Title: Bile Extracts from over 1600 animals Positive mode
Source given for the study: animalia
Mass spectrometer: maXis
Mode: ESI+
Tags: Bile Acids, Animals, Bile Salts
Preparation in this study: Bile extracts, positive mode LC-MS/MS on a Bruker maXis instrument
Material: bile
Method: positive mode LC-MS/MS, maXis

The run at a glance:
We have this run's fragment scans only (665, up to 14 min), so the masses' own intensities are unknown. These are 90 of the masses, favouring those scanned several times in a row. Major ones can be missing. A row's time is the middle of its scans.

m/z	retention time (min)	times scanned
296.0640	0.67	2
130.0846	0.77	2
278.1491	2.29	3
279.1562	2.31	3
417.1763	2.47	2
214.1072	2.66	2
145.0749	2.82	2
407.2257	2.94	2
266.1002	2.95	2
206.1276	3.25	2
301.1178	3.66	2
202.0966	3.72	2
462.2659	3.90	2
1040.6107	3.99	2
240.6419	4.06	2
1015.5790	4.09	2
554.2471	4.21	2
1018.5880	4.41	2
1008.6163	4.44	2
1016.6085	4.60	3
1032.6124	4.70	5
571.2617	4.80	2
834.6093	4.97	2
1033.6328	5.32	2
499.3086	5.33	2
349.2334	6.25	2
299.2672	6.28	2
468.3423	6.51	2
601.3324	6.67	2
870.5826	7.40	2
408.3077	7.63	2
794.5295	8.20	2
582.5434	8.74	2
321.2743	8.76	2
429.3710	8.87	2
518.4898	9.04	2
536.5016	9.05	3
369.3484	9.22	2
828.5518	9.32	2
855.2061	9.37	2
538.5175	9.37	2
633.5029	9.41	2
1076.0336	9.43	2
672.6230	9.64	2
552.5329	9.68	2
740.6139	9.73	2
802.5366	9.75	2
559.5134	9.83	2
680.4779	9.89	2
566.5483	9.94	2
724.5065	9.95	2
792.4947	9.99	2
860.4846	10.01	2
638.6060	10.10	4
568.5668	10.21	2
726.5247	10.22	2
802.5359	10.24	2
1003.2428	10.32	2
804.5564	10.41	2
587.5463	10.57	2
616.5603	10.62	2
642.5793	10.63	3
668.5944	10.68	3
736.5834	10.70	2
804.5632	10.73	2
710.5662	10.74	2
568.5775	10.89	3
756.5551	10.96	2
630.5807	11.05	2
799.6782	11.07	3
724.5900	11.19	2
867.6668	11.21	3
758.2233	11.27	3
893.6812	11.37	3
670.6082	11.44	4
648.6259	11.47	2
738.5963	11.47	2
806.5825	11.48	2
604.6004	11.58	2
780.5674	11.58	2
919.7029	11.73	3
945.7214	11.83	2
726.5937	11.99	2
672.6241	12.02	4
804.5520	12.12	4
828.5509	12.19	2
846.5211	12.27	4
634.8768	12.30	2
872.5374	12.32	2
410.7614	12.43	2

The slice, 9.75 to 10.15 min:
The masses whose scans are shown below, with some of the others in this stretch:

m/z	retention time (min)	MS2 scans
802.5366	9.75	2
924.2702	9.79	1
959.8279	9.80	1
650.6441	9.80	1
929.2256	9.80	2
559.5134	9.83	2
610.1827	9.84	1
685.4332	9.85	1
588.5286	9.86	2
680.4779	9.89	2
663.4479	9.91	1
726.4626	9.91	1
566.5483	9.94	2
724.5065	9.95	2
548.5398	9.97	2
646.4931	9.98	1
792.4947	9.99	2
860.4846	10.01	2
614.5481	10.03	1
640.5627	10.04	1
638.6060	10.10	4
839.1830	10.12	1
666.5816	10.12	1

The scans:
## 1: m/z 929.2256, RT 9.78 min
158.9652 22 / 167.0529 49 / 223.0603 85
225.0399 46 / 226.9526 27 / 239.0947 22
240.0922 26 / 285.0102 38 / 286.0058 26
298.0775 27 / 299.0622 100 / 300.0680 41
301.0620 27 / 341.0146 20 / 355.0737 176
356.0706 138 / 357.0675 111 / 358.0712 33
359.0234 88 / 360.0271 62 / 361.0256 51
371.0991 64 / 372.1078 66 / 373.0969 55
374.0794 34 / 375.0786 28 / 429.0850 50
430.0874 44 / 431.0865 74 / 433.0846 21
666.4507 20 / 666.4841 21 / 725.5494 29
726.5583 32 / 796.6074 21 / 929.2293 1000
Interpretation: Likely siloxane background ion. (p = 0.95)

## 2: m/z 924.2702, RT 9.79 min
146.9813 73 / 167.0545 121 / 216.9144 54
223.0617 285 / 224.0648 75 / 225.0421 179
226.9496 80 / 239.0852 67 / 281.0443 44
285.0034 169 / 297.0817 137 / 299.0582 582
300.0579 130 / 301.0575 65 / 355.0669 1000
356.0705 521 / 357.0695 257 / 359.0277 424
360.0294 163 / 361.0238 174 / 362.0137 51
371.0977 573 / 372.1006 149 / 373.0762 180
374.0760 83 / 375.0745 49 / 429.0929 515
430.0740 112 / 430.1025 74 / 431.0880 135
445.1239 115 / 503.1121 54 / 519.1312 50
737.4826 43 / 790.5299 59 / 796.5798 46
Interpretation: Likely siloxane background ion. (p = 0.95)

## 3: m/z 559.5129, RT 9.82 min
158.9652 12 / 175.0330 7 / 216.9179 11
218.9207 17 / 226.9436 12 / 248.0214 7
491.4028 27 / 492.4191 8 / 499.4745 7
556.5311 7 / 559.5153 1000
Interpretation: Likely inorganic or metal-containing ion. A better scan would help confirm this. (p = 0.78)

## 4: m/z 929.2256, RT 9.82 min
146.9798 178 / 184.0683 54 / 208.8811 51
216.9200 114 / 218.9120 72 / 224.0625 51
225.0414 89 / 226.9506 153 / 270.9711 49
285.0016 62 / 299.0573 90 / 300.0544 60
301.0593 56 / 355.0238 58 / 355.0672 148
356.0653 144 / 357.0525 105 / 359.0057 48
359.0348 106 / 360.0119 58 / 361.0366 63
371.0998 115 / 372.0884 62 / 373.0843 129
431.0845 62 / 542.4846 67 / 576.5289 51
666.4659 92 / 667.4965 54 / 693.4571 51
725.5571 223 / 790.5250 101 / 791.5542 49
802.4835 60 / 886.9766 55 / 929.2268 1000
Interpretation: Likely siloxane background ion. A better scan would help confirm this. (p = 0.93)

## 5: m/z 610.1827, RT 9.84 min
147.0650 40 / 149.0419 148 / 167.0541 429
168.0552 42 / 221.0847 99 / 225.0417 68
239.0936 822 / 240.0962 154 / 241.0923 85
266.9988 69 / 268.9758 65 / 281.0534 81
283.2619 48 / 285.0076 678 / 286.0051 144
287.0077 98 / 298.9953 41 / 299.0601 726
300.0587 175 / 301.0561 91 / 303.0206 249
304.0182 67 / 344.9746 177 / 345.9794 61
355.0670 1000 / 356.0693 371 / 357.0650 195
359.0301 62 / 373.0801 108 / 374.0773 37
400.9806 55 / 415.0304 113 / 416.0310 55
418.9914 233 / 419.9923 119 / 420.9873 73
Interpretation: Likely siloxane background ion. (p = 0.95)

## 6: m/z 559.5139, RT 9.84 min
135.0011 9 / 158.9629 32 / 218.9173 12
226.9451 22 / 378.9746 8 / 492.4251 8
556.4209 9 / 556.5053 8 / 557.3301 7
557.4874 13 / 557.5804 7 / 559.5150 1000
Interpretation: Likely inorganic or metal-containing ion. A better scan would help confirm this. (p = 0.78)

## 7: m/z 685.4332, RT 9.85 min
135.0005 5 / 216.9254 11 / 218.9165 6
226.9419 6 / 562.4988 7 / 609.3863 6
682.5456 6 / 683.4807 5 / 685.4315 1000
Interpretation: The ion is C42H63NaO4P+. This ion alone may not settle the call.

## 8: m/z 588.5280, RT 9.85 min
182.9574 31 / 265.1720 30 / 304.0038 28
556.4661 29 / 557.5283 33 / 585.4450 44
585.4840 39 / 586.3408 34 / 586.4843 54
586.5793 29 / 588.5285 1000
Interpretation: Best ion formula, uncertain: C38H70NO3+. A better scan would help confirm this.

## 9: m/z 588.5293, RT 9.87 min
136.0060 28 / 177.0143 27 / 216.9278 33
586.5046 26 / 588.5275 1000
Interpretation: Best ion formula, uncertain: C38H70NO3+. A better scan would help confirm this.

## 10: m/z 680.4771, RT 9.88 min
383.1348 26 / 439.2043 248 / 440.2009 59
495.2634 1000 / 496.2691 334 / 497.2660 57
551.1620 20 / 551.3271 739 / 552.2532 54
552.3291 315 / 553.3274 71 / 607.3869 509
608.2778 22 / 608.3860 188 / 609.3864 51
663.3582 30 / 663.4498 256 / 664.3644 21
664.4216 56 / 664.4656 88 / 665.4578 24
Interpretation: Likely Tris(2,4-di-tert-butylphenyl)phosphate, CC(C)(C)c1ccc(OP(=O)(Oc2ccc(C(C)(C)C)cc2C(C)(C)C)Oc2ccc(C(C)(C)C)cc2C(C)(C)C)c(C(C)(C)C)c1 (C42H63O4P, [M+NH4]+). (p = 0.79). Likely class: Organic phosphoric acids and derivatives.
Peaks:
439.2043 C26H32O4P+
495.2634 C30H40O4P+
551.3271 C34H48O4P+
607.3869 C38H56O4P+ loss of C4H11N
608.3860 C37H55NO4P+ loss of C5H12
663.4498 C42H64O4P+ loss of NH3
Possible structures for C42H63O4P [M+NH4]+ (probability):
Tris(2,4-di-tert-butylphenyl)phosphate, CC(C)(C)c1ccc(OP(=O)(Oc2ccc(C(C)(C)C)cc2C(C)(C)C)Oc2ccc(C(C)(C)C)cc2C(C)(C)C)c(C(C)(C)C)c1: 79%
something else: 21%

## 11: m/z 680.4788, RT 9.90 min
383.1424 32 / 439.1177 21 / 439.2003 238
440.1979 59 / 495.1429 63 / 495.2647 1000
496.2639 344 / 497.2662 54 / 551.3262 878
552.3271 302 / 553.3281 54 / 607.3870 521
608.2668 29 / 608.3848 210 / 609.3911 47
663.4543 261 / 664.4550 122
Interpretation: Best ion formula, uncertain: C42H67NO4P+. (p = 0.86). Likely class: Organic phosphoric acids and derivatives.
Peaks:
439.2003 C26H32O4P+
440.1979 C25H31NO4P+
495.2647 C30H40O4P+
551.3262 C34H48O4P+
607.3870 C38H56O4P+ loss of C4H11N
608.3848 C37H55NO4P+ loss of C5H12
663.4543 C42H64O4P+ loss of NH3

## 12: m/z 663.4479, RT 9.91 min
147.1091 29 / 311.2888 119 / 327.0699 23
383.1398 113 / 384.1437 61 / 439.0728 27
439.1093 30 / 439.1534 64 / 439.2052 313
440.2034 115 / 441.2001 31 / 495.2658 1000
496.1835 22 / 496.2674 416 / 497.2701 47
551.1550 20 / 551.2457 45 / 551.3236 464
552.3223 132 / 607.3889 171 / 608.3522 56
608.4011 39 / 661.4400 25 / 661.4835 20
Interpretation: Elutes with scan 10, and together they fit one molecule, C42H63O4P, as [M+NH4]+ there and [M+H]+ here. Likely Tris(2,4-di-tert-butylphenyl)phosphate, CC(C)(C)c1ccc(OP(=O)(Oc2ccc(C(C)(C)C)cc2C(C)(C)C)Oc2ccc(C(C)(C)C)cc2C(C)(C)C)c(C(C)(C)C)c1 (C42H63O4P, [M+H]+). (p = 0.82). Likely class: Organic phosphoric acids and derivatives.
Peaks:
383.1398 C22H24O4P+
495.2658 C30H40O4P+
551.3236 C34H48O4P+
607.3889 C38H56O4P+ loss of C4H8
Possible structures for C42H63O4P [M+H]+ (probability):
Tris(2,4-di-tert-butylphenyl)phosphate, CC(C)(C)c1ccc(OP(=O)(Oc2ccc(C(C)(C)C)cc2C(C)(C)C)Oc2ccc(C(C)(C)C)cc2C(C)(C)C)c(C(C)(C)C)c1: 82%
something else: 18%

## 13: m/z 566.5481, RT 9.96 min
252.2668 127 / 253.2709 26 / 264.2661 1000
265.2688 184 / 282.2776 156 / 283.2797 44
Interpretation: The fragments point to ceramide: Cer 18:1;O2/18:0, C36H71NO3, [M+H]+. Double-bond positions are not determined.
Peaks:
252.2668 C17H34N+
264.2661 C18H34N+
282.2776 C18H36NO+

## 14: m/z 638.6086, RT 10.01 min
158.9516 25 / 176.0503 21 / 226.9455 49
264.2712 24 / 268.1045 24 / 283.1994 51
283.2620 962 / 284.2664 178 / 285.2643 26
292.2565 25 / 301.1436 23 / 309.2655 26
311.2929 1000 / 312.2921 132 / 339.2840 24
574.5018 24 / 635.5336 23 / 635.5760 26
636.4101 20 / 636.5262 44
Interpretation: Best ion formula, uncertain: C40H80NO4+. (p = 0.85).
Peaks:
283.2620 C18H35O2+
311.2929 C20H39O2+

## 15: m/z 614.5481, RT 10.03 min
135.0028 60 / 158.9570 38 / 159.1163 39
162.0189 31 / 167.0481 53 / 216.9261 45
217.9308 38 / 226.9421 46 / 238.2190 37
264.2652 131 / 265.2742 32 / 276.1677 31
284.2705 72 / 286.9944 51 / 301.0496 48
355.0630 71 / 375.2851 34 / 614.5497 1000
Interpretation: Best ion formula, uncertain: C38H73NNaO3+. This ion alone may not settle the call.

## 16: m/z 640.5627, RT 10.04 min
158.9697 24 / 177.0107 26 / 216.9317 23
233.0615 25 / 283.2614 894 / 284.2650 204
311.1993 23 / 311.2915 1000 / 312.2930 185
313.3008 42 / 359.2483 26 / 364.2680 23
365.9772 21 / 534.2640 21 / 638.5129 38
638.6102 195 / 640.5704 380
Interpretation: A weak lead: Cer 40:3;O2, C40H75NO3, [M+Na]+. This ion alone may not settle the call. (p = 0.69).
Peaks:
283.2614 C18H35O2+
311.2915 C20H39O2+

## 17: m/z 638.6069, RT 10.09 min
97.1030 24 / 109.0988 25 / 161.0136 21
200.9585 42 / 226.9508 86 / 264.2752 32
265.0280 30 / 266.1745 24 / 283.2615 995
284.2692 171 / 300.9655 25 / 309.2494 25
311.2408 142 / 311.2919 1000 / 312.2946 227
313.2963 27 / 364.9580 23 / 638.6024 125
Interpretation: Best ion formula, uncertain: C40H80NO4+. (p = 0.85).
Peaks:
283.2615 C18H35O2+
311.2919 C20H39O2+
638.6024 C40H80NO4+ precursor

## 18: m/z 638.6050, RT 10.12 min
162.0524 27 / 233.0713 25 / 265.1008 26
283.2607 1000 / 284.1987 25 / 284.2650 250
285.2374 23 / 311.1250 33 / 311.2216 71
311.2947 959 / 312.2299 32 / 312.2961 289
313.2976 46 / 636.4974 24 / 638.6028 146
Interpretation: Best ion formula, uncertain: C40H80NO4+. (p = 0.85).
Peaks:
283.2607 C18H35O2+
311.2216 C18H31O4+
311.2947 C20H39O2+
638.6028 C40H80NO4+ precursor

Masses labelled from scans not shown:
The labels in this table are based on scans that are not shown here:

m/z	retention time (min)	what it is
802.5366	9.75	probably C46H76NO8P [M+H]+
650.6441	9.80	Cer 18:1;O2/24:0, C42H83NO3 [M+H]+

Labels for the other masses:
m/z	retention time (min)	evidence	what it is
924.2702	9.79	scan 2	probably a siloxane background ion
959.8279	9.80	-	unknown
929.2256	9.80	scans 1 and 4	probably a siloxane background ion
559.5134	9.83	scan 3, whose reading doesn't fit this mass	unknown
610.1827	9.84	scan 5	probably a siloxane background ion
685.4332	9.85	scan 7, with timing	probably [M+Na]+ of the molecule that gives 663.4479 (likely Tris(2,4-di-tert-butylphenyl)phosphate), usually a lab contaminant
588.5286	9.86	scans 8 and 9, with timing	tentatively C38H70NO3+, though it may just be [M+Na]+ of the molecule that gives 566.5483 (Cer 18:1;O2/18:0)
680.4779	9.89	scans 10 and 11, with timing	probably [M+NH4]+ of the molecule that gives 663.4479 (likely Tris(2,4-di-tert-butylphenyl)phosphate), usually a lab contaminant
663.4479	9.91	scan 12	likely Tris(2,4-di-tert-butylphenyl)phosphate, C42H63O4P [M+H]+, usually a lab contaminant
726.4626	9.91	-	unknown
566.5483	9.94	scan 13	Cer 18:1;O2/18:0, C36H71NO3 [M+H]+
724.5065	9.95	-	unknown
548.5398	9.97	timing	probably [M+H-H2O]+ of the molecule that gives 566.5483 (Cer 18:1;O2/18:0)
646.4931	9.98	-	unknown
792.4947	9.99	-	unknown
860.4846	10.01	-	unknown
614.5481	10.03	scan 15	tentatively C38H73NNaO3+
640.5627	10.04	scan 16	tentatively Cer 40:3;O2, C40H75NO3 [M+Na]+
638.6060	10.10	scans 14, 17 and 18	tentatively C40H80NO4+
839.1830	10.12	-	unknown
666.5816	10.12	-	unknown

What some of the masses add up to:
- At 9.91 min, 3 masses probably come from one molecule, likely Tris(2,4-di-tert-butylphenyl)phosphate (C42H63O4P), usually a lab contaminant: 663.4479 [M+H]+, 685.4332 [M+Na]+ and 680.4779 [M+NH4]+.
- At 9.94 min, 2 masses probably come from one molecule, Cer 18:1;O2/18:0 (C36H71NO3): 566.5483 [M+H]+ and 548.5398 [M+H-H2O]+.